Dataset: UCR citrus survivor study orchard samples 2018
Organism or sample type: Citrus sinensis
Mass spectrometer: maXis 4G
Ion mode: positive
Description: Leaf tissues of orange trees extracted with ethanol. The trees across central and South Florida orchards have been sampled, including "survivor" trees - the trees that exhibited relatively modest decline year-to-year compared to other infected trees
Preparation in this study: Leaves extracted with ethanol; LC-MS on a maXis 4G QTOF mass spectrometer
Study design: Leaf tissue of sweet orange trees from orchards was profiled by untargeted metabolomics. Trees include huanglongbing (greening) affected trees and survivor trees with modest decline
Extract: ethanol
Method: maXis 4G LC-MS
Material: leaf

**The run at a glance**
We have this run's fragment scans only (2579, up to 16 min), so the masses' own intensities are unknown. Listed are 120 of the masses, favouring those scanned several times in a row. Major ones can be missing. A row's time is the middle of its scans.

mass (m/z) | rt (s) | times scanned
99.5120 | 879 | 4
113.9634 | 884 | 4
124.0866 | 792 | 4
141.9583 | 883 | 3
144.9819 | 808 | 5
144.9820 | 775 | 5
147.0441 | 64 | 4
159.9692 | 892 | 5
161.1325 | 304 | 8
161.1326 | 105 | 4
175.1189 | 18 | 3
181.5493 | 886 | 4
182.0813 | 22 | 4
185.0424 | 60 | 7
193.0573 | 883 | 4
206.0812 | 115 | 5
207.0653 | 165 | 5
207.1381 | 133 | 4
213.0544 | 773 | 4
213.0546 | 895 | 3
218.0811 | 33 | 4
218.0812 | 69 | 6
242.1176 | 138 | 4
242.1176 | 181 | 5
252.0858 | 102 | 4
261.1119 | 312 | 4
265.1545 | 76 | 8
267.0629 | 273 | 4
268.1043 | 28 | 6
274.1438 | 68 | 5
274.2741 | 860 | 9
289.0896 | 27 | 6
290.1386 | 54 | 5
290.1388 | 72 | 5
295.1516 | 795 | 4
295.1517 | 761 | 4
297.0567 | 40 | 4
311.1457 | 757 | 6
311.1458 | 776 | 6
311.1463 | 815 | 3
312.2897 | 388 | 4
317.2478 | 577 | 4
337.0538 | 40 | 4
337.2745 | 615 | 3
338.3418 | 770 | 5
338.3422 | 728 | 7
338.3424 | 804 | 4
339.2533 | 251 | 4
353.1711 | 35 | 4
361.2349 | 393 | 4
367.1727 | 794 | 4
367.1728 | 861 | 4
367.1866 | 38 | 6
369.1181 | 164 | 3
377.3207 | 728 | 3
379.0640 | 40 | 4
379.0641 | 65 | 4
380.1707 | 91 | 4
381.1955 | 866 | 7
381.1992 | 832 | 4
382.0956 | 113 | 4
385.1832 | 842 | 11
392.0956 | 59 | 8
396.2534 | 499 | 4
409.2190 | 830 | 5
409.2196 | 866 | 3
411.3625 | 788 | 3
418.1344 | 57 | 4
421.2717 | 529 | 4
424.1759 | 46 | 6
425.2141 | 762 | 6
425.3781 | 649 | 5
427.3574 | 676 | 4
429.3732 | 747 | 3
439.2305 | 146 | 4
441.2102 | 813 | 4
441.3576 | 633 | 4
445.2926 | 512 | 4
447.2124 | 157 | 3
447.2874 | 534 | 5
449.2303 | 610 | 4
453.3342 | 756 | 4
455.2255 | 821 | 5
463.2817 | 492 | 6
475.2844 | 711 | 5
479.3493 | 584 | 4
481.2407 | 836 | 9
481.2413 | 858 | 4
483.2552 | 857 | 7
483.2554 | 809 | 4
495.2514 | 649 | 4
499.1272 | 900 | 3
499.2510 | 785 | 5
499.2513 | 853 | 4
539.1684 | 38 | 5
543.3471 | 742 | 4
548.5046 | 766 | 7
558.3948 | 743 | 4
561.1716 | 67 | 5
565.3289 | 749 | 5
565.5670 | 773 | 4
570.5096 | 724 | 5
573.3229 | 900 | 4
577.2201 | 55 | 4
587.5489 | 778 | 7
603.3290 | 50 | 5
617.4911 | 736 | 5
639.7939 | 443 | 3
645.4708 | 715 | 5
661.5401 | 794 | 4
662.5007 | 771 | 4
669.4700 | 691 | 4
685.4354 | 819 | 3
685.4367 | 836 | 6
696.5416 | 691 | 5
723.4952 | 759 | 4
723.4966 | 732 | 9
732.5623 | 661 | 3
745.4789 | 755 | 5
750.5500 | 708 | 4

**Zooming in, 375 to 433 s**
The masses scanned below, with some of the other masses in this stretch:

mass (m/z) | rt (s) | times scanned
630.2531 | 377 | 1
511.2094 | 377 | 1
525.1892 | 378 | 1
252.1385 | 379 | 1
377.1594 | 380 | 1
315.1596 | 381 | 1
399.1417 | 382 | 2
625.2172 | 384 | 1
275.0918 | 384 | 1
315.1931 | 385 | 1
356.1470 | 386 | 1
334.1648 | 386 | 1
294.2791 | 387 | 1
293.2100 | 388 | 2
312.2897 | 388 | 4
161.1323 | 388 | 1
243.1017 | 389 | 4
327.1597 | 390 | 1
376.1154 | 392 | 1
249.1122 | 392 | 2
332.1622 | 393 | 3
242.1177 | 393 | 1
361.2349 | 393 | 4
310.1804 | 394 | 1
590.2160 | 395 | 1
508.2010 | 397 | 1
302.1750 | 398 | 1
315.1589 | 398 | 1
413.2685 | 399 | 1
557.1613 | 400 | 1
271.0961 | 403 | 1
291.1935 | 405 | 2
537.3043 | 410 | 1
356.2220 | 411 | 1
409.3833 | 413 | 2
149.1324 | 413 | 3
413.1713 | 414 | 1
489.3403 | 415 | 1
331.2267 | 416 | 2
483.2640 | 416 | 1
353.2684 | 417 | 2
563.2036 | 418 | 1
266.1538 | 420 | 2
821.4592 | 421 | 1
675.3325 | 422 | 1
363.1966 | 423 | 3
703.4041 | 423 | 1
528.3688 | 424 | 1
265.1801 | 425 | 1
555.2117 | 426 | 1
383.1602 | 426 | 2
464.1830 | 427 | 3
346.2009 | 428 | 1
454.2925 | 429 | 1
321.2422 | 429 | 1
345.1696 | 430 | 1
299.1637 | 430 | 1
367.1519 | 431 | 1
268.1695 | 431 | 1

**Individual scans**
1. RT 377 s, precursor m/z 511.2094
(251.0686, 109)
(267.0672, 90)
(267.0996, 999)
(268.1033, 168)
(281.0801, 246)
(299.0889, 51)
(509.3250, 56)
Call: Ion formula C30H32NaO6+; adduct and structure open.
Peak formulas, by exact mass:
299.0889 = C15H16NaO5+
281.0801 = C17H13O4+
267.0996 = C15H16NaO3+
251.0686 = C14H12NaO3+

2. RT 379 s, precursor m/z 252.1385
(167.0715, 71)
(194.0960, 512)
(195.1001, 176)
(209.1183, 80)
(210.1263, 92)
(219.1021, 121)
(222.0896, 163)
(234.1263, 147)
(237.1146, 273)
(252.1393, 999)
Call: Ion formula C17H18NO+; adduct and structure open.

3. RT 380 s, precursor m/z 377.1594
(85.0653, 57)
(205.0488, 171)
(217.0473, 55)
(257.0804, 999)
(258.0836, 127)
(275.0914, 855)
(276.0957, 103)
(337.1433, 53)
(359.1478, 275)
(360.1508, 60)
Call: C20H25O7+; most likely C20H24O7 as [M+H]+. No structure assigned.
Peak formulas, by exact mass:
359.1478 = C20H23O6+ (loss of H2O)
275.0914 = C15H15O5+
257.0804 = C15H13O4+
205.0488 = C11H9O4+
85.0653 = C5H9O+

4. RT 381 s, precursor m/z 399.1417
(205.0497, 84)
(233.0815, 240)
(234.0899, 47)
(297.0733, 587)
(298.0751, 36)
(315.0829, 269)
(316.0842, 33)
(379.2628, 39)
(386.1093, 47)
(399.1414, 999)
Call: Comes out with scan 3, and the two masses fit one molecule, C20H24O7, as [M+H]+ there and [M+Na]+ here. So this ion is probably C20H24NaO7+.
Peak formulas, by exact mass:
399.1414 = C20H24NaO7+ precursor
315.0829 = C15H16NaO6+ (loss of C5H8O)
297.0733 = C15H14NaO5+
233.0815 = C13H13O4+
205.0497 = C11H9O4+

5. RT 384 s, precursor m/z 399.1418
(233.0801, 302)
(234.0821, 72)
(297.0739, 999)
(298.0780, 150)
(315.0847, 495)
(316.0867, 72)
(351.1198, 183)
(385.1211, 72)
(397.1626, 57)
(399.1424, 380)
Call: Elutes with scan 3, and together they fit one molecule, C20H24O7, as [M+H]+ there and [M+Na]+ here. The ion is then C20H24NaO7+.
Peak formulas, by exact mass:
399.1424 = C20H24NaO7+ precursor
351.1198 = C19H20NaO5+ (loss of CH4O2)
297.0739 = C15H14NaO5+
233.0801 = C13H13O4+

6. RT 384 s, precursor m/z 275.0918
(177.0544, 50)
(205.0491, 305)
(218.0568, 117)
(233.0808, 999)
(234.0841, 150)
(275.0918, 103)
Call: Ion formula C15H15O5+; adduct and structure open.
Peak formulas, by exact mass:
275.0918 = C15H15O5+ precursor
233.0808 = C13H13O4+ (loss of C2H2O)
218.0568 = C12H10O4+•
205.0491 = C11H9O4+ (loss of C4H6O)
177.0544 = C10H9O3+ (loss of C5H6O2)

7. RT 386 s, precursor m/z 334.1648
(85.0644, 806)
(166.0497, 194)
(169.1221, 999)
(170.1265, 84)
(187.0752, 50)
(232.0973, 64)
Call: C18H24NO5+; most likely C18H23NO5 as [M+H]+. No structure assigned. Likely class: Benzene and substituted derivatives.
Peak formulas, by exact mass:
232.0973 = C13H14NO3+
187.0752 = C12H11O2+
169.1221 = C10H17O2+
166.0497 = C8H8NO3+
85.0644 = C5H9O+

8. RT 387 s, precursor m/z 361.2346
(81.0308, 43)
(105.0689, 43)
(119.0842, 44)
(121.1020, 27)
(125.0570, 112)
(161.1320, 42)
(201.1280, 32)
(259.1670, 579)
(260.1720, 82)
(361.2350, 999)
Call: C20H34NaO4+; most likely C20H34O4 as [M+Na]+. No structure assigned.
Peak formulas, by exact mass:
259.1670 = C15H24NaO2+
161.1320 = C12H17+
125.0570 = C5H10NaO2+
121.1020 = C9H13+
81.0308 = C3H6NaO+

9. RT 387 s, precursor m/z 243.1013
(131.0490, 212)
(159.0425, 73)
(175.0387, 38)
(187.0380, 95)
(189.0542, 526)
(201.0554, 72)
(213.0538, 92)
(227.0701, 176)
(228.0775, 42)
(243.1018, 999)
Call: Ion formula C15H15O3+; adduct and structure open.
Peak formulas, by exact mass:
243.1018 = C15H15O3+ precursor
227.0701 = C14H11O3+ (loss of CH4)
213.0538 = C13H9O3+ (loss of C2H6)
201.0554 = C12H9O3+ (loss of C3H6)
189.0542 = C11H9O3+ (loss of C4H6)
187.0380 = C11H7O3+ (loss of C4H8)
175.0387 = C10H7O3+ (loss of C5H8)
131.0490 = C9H7O+

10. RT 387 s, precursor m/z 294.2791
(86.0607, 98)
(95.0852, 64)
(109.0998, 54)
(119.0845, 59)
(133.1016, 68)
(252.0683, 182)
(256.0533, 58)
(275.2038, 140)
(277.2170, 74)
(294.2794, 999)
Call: Ion formula probably C19H36NO+.

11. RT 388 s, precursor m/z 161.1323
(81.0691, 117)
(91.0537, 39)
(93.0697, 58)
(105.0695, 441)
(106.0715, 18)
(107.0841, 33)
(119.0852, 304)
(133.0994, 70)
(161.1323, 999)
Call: Ion formula C12H17+; adduct and structure open.
Peak formulas, by exact mass:
161.1323 = C12H17+ precursor
119.0852 = C9H11+ (loss of C3H6)
105.0695 = C8H9+ (loss of C4H8)
93.0697 = C7H9+ (loss of C5H8)
91.0537 = C7H7+ (loss of C5H10)
81.0691 = C6H9+ (loss of C6H8)

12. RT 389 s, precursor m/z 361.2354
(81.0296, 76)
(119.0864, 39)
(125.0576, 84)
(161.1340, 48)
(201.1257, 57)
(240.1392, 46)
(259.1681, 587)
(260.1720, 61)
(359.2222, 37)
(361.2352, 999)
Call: C20H34NaO4+; most likely C20H34O4 as [M+Na]+. No structure assigned.
Peak formulas, by exact mass:
361.2352 = C20H34NaO4+ precursor
201.1257 = C12H18NaO+
125.0576 = C5H10NaO2+
119.0864 = C9H11+

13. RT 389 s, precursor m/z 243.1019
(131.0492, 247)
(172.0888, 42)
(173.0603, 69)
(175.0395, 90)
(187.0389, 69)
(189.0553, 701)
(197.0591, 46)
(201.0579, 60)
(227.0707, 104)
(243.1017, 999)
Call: Ion formula C15H15O3+; adduct and structure open.
Peak formulas, by exact mass:
243.1017 = C15H15O3+ precursor
227.0707 = C14H11O3+ (loss of CH4)
197.0591 = C13H9O2+ (loss of C2H6O)
189.0553 = C11H9O3+ (loss of C4H6)
187.0389 = C11H7O3+ (loss of C4H8)
175.0395 = C10H7O3+ (loss of C5H8)
173.0603 = C11H9O2+ (loss of C4H6O)
131.0492 = C9H7O+

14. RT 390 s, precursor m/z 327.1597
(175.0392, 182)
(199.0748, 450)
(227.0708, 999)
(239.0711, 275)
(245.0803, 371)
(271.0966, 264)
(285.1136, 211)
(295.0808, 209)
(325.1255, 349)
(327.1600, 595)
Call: C20H23O4+; most likely C20H22O4 as [M+H]+. No structure assigned.
Peak formulas, by exact mass:
327.1600 = C20H23O4+ precursor
285.1136 = C17H17O4+ (loss of C3H6)
271.0966 = C16H15O4+ (loss of C4H8)
245.0803 = C14H13O4+ (loss of C6H10)
239.0711 = C15H11O3+ (loss of C5H12O)
227.0708 = C14H11O3+
199.0748 = C13H11O2+
175.0392 = C10H7O3+
Possible structures for C20H22O4 [M+H]+ (probability):
Dentatin, C=CC(C)(C)c1c2c(c(OC)c3ccc(=O)oc13)C=CC(C)(C)O2 (0.08)
C=CC(C)(C)c1c(OC)c2c(c3ccc(=O)oc13)OC(C)(C)C=C2 (0.08)
not listed (0.84)

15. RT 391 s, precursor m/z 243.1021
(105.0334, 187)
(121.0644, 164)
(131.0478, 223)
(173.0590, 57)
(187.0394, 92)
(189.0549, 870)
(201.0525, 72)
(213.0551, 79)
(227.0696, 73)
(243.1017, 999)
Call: Ion formula C15H15O3+; adduct and structure open.
Peak formulas, by exact mass:
243.1017 = C15H15O3+ precursor
227.0696 = C14H11O3+ (loss of CH4)
213.0551 = C13H9O3+ (loss of C2H6)
189.0549 = C11H9O3+ (loss of C4H6)
187.0394 = C11H7O3+ (loss of C4H8)
173.0590 = C11H9O2+ (loss of C4H6O)
121.0644 = C8H9O+
105.0334 = C7H5O+

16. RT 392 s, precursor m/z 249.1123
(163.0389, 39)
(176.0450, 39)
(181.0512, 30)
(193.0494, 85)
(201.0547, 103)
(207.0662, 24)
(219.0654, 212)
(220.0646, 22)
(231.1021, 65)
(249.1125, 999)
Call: C14H17O4+; most likely C14H16O4 as [M+H]+. No structure assigned.
Peak formulas, by exact mass:
249.1125 = C14H17O4+ precursor
231.1021 = C14H15O3+ (loss of H2O)
219.0654 = C12H11O4+ (loss of C2H6)
207.0662 = C11H11O4+ (loss of C3H6)
201.0547 = C12H9O3+
193.0494 = C10H9O4+ (loss of C4H8)
163.0389 = C9H7O3+ (loss of C5H10O)
Possible structures for C14H16O4 [M+H]+ (probability):
C=C(C)C1Cc2c(cc(O)c(C(C)=O)c2OC)O1 (0.35)
1-(5-hydroxy-7-methoxy-2,2-dimethylchromen-8-yl)ethanone, COc1cc(O)c2c(c1C(C)=O)OC(C)(C)C=C2 (0.06)
not listed (0.59)

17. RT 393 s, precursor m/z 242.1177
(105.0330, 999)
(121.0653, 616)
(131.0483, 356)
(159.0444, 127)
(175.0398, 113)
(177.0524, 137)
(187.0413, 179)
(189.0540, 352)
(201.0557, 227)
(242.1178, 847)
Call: Ion formula C15H16NO2+; adduct and structure open.
Peak formulas, by exact mass:
242.1178 = C15H16NO2+ precursor
159.0444 = C10H7O2+ (loss of C5H9N)
131.0483 = C9H7O+
121.0653 = C8H9O+
105.0330 = C7H5O+

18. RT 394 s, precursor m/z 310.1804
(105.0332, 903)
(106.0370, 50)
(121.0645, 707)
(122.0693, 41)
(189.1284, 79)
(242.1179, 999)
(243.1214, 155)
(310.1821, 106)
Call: Ion formula C20H24NO2+; adduct and structure open.
Peak formulas, by exact mass:
310.1821 = C20H24NO2+ precursor
242.1179 = C15H16NO2+ (loss of C5H8)
121.0645 = C8H9O+
105.0332 = C7H5O+

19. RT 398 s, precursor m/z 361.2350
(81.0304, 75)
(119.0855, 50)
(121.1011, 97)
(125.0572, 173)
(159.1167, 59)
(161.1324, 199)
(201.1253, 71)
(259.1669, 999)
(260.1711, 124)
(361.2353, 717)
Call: C20H34NaO4+; most likely C20H34O4 as [M+Na]+. No structure assigned.
Peak formulas, by exact mass:
361.2353 = C20H34NaO4+ precursor
259.1669 = C15H24NaO2+
201.1253 = C12H18NaO+
161.1324 = C12H17+
159.1167 = C12H15+
125.0572 = C5H10NaO2+
121.1011 = C9H13+
119.0855 = C9H11+
81.0304 = C3H6NaO+

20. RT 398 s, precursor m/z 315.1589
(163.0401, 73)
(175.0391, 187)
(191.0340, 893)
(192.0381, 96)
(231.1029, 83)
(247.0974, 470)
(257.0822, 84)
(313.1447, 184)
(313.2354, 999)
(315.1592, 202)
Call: C19H23O4+; most likely C19H22O4 as [M+H]+. No structure assigned.
Peak formulas, by exact mass:
315.1592 = C19H23O4+ precursor
257.0822 = C15H13O4+ (loss of C4H10)
247.0974 = C14H15O4+ (loss of C5H8)
191.0340 = C10H7O4+
175.0391 = C10H7O3+
Possible structures for C19H22O4 [M+H]+ (probability):
CC(C)=CCOc1c2c(cc3ccc(=O)oc13)CCC(C)(C)O2 (0.15)
CC(C)=CCCC(C)=CCc1c(O)cc2occc(=O)c2c1O (0.10)
8-geranylesculetin, CC(C)=CCCC(C)=CCc1c(O)c(O)cc2ccc(=O)oc12 (0.10)
not listed (0.65)

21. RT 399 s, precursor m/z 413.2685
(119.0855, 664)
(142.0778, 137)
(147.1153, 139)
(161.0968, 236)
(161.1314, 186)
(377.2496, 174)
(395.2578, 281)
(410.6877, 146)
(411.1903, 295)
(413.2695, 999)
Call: Ion formula probably C26H37O4+.

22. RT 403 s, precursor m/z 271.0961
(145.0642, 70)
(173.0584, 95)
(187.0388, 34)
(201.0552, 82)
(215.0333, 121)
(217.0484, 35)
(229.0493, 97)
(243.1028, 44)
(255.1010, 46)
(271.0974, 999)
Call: C16H15O4+; most likely C16H14O4 as [M+H]+. No structure assigned.
Peak formulas, by exact mass:
271.0974 = C16H15O4+ precursor
243.1028 = C15H15O3+ (loss of CO)
229.0493 = C13H9O4+ (loss of C3H6)
217.0484 = C12H9O4+ (loss of C4H6)
215.0333 = C12H7O4+ (loss of C4H8)
201.0552 = C12H9O3+ (loss of C4H6O)
187.0388 = C11H7O3+ (loss of C5H8O)
145.0642 = C10H9O+

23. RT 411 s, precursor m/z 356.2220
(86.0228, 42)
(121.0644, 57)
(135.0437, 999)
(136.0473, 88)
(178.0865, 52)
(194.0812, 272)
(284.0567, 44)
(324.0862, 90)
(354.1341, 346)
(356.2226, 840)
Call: Ion formula C22H30NO3+; adduct and structure open.
Peak formulas, by exact mass:
356.2226 = C22H30NO3+ precursor
194.0812 = C10H12NO3+
178.0865 = C10H12NO2+
135.0437 = C8H7O2+
121.0644 = C8H9O+
86.0228 = C3H4NO2+

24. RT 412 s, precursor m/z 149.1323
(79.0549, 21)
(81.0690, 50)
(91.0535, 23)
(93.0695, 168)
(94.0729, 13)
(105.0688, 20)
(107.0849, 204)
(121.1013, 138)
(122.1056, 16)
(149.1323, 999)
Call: Ion formula C11H17+; adduct and structure open.
Peak formulas, by exact mass:
149.1323 = C11H17+ precursor
121.1013 = C9H13+ (loss of C2H4)
107.0849 = C8H11+ (loss of C3H6)
93.0695 = C7H9+ (loss of C4H8)
91.0535 = C7H7+ (loss of C4H10)
81.0690 = C6H9+ (loss of C5H8)
79.0549 = C6H7+ (loss of C5H10)

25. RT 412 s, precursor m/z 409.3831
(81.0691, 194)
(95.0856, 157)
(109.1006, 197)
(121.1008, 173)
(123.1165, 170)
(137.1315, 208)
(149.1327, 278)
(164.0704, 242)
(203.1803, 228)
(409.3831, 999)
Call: Ion formula C30H49+; adduct and structure open.
Peak formulas, by exact mass:
409.3831 = C30H49+ precursor
203.1803 = C15H23+
149.1327 = C11H17+
137.1315 = C10H17+
123.1165 = C9H15+
121.1008 = C9H13+
109.1006 = C8H13+
95.0856 = C7H11+
81.0691 = C6H9+

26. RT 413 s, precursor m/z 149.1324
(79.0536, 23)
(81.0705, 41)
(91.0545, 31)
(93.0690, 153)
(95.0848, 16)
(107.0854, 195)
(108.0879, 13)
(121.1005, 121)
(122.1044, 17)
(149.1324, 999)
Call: Ion formula C11H17+; adduct and structure open.
Peak formulas, by exact mass:
149.1324 = C11H17+ precursor
121.1005 = C9H13+ (loss of C2H4)
107.0854 = C8H11+ (loss of C3H6)
95.0848 = C7H11+ (loss of C4H6)
93.0690 = C7H9+ (loss of C4H8)
91.0545 = C7H7+ (loss of C4H10)
81.0705 = C6H9+ (loss of C5H8)
79.0536 = C6H7+ (loss of C5H10)

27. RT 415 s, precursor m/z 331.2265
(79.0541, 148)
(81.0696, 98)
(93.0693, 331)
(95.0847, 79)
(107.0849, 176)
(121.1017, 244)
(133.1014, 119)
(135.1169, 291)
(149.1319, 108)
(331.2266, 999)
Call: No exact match. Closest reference: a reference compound, C=CCCC=CC#CCCCCCCCCC1C(=O)OC(C)C1O ([M+H]+ 333.2424), shifted by -2.0157 (-H2). 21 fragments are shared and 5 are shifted. Likely C21H30O3, observed as [M+H]+. The scaffold is a hypothesis.
Peak formulas, by exact mass:
331.2266 = C21H31O3+ precursor
149.1319 = C11H17+
135.1169 = C10H15+
133.1014 = C10H13+
121.1017 = C9H13+
107.0849 = C8H11+
95.0847 = C7H11+
93.0693 = C7H9+
81.0696 = C6H9+
79.0541 = C6H7+

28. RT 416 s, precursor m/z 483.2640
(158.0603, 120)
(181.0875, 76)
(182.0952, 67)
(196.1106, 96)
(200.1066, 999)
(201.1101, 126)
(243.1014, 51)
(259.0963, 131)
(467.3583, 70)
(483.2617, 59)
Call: Tentative formulas, best first: C23H39N4O5S+, score 0.17.

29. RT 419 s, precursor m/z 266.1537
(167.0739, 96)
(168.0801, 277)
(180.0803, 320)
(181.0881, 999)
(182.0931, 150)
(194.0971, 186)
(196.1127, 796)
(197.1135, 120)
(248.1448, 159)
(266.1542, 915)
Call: Ion formula C18H20NO+; adduct and structure open.
Peak formulas, by exact mass:
266.1542 = C18H20NO+ precursor
196.1127 = C14H14N+ (loss of C4H6O)
194.0971 = C14H12N+ (loss of C4H8O)
181.0881 = C13H11N+•
180.0803 = C13H10N+ (loss of C5H10O)
168.0801 = C12H10N+ (loss of C6H10O)

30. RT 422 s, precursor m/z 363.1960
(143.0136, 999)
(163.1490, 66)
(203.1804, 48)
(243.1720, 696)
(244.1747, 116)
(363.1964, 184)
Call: Ion formula probably C19H32NaO3S+.
Peak formulas, by exact mass:
363.1964 = C19H32NaO3S+ precursor
243.1720 = C15H24NaO+
203.1804 = C15H23+
163.1490 = C12H19+

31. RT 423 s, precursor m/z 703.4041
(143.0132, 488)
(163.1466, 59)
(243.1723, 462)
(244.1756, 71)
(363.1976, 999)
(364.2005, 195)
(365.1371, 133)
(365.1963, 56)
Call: Ion formula probably C38H64NaO6S2+.
Peak formulas, by exact mass:
243.1723 = C15H24NaO+

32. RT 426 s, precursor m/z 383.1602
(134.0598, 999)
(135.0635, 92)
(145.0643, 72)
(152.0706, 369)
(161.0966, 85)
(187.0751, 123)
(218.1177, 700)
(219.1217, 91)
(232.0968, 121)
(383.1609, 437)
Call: C21H23N2O5+; most likely C21H22N2O5 as [M+H]+. No structure assigned.
Peak formulas, by exact mass:
383.1609 = C21H23N2O5+ precursor
232.0968 = C13H14NO3+
218.1177 = C13H16NO2+
187.0751 = C12H11O2+
161.0966 = C11H13O+
152.0706 = C8H10NO2+
145.0643 = C10H9O+
134.0598 = C8H8NO+

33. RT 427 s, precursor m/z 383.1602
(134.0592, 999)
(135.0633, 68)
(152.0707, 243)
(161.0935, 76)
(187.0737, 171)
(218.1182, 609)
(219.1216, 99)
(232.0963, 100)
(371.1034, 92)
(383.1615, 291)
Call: C21H23N2O5+; most likely C21H22N2O5 as [M+H]+. No structure assigned.
Peak formulas, by exact mass:
383.1615 = C21H23N2O5+ precursor
232.0963 = C13H14NO3+
218.1182 = C13H16NO2+
152.0707 = C8H10NO2+
134.0592 = C8H8NO+

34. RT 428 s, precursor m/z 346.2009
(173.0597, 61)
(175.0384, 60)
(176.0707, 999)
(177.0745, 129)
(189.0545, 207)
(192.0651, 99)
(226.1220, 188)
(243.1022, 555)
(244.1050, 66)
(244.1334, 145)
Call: Ion formula C20H28NO4+; adduct and structure open.
Peak formulas, by exact mass:
244.1334 = C15H18NO2+
243.1022 = C15H15O3+
226.1220 = C15H16NO+
192.0651 = C10H10NO3+
189.0545 = C11H9O3+
176.0707 = C10H10NO2+
175.0384 = C10H7O3+
173.0597 = C11H9O2+

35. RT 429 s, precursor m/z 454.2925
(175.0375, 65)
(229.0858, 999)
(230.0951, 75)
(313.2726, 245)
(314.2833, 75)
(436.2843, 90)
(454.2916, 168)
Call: Ion formula probably C21H45NO7P+.

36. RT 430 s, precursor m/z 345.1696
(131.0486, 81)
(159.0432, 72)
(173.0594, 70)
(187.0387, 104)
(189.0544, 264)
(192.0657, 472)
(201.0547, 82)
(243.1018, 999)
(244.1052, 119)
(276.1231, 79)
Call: C20H25O5+; most likely C20H24O5 as [M+H]+. No structure assigned.
Peak formulas, by exact mass:
243.1018 = C15H15O3+
201.0547 = C12H9O3+
189.0544 = C11H9O3+
187.0387 = C11H7O3+
173.0594 = C11H9O2+
159.0432 = C10H7O2+
131.0486 = C9H7O+
Possible structures for C20H24O5 [M+H]+ (probability):
C=C(C)C(COC(=O)CC(C)C)c1c(OC)ccc2ccc(=O)oc12 (0.07)
COc1ccc2ccc(=O)oc2c1CC=C(C)COC(=O)CC(C)C (0.05)
not listed (0.88)

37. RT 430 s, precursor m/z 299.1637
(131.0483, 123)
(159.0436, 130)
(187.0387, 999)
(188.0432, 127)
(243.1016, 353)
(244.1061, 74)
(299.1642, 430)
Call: Ion formula C19H23O3+; adduct and structure open.
Peak formulas, by exact mass:
299.1642 = C19H23O3+ precursor
243.1016 = C15H15O3+ (loss of C4H8)
187.0387 = C11H7O3+
159.0436 = C10H7O2+
131.0483 = C9H7O+

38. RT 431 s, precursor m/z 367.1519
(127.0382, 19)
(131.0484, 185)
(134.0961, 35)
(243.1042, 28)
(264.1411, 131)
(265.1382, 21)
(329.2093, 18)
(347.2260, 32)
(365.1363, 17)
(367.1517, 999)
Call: Elutes with scan 36, and together they fit one molecule, C20H24O5, as [M+H]+ there and [M+Na]+ here. So this ion is probably C20H24NaO5+.

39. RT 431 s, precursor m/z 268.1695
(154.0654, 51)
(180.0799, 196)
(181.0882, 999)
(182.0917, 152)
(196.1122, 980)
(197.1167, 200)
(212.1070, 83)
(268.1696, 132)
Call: Ion formula C18H22NO+; adduct and structure open.
Peak formulas, by exact mass:
268.1696 = C18H22NO+ precursor
212.1070 = C14H14NO+ (loss of C4H8)
196.1122 = C14H14N+ (loss of C4H8O)
181.0882 = C13H11N+•
180.0799 = C13H10N+ (loss of C5H12O)
154.0654 = C11H8N+

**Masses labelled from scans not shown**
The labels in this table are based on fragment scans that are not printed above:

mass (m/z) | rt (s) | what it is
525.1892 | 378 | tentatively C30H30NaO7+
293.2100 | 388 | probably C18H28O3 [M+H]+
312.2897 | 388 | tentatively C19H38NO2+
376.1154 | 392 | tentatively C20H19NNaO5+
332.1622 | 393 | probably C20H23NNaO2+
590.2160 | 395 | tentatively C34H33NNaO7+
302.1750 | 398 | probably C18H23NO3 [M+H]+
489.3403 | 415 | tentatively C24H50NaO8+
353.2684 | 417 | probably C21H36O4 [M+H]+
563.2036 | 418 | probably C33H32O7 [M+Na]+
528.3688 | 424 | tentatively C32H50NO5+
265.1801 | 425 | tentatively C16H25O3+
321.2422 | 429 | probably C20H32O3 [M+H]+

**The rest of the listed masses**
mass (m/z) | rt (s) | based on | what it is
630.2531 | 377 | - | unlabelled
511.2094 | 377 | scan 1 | C30H32NaO6+
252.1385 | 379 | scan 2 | probably C17H18NO+
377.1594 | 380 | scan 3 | probably C20H24O7 [M+H]+
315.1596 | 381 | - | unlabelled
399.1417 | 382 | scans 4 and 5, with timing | probably [M+Na]+ of the molecule that gives 377.1594 (C20H24O7)
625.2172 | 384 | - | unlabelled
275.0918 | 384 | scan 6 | C15H15O5+
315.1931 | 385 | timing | probably [M+Na]+ of the molecule that gives 293.2100 (C18H28O3)
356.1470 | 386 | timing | probably [M+Na]+ of the molecule that gives 334.1648 (C18H23NO5)
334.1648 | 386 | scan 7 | probably C18H23NO5 [M+H]+
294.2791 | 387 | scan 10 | tentatively C19H36NO+
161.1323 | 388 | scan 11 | C12H17+
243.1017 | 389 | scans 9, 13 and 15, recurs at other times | C15H15O3+ (perhaps background, or a peak's tail)
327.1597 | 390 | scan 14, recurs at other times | probably C20H22O4 [M+H]+ (perhaps background, or a peak's tail)
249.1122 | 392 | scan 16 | probably C14H16O4 [M+H]+
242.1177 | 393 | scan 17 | C15H16NO2+
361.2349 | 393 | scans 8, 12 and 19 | probably C20H34O4 [M+Na]+
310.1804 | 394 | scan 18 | C20H24NO2+
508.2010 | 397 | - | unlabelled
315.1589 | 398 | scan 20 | probably C19H22O4 [M+H]+
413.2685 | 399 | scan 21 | tentatively C26H37O4+
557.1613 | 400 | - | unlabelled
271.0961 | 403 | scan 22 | probably C16H14O4 [M+H]+
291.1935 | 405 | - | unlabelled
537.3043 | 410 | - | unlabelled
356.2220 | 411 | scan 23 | C22H30NO3+
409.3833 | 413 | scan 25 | C30H49+
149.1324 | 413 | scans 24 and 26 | C11H17+
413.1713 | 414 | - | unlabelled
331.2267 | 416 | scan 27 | probably C21H30O3 [M+H]+
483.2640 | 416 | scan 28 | unlabelled
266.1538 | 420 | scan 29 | C18H20NO+
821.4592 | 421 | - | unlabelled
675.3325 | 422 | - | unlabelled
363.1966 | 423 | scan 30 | tentatively C19H32NaO3S+
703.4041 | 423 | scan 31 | tentatively C38H64NaO6S2+
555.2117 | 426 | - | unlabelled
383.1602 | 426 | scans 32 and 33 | probably C21H22N2O5 [M+H]+
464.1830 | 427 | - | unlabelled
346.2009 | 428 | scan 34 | C20H28NO4+
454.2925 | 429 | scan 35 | tentatively C21H45NO7P+
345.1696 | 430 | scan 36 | probably C20H24O5 [M+H]+
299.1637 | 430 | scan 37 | C19H23O3+
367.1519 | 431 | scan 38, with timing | probably [M+Na]+ of the molecule that gives 345.1696 (C20H24O5)
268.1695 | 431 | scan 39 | C18H22NO+

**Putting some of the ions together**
- At 380 s, 2 masses probably come from one molecule, C20H24O7: 377.1594 [M+H]+ and 399.1417 [M+Na]+.
- At 386 s, 2 masses probably come from one molecule, C18H23NO5: 334.1648 [M+H]+ and 356.1470 [M+Na]+.
- At 388 s, 2 masses probably come from one molecule, C18H28O3: 293.2100 [M+H]+ and 315.1931 [M+Na]+.
- At 430 s, 2 masses probably come from one molecule, C20H24O5: 345.1696 [M+H]+ and 367.1519 [M+Na]+.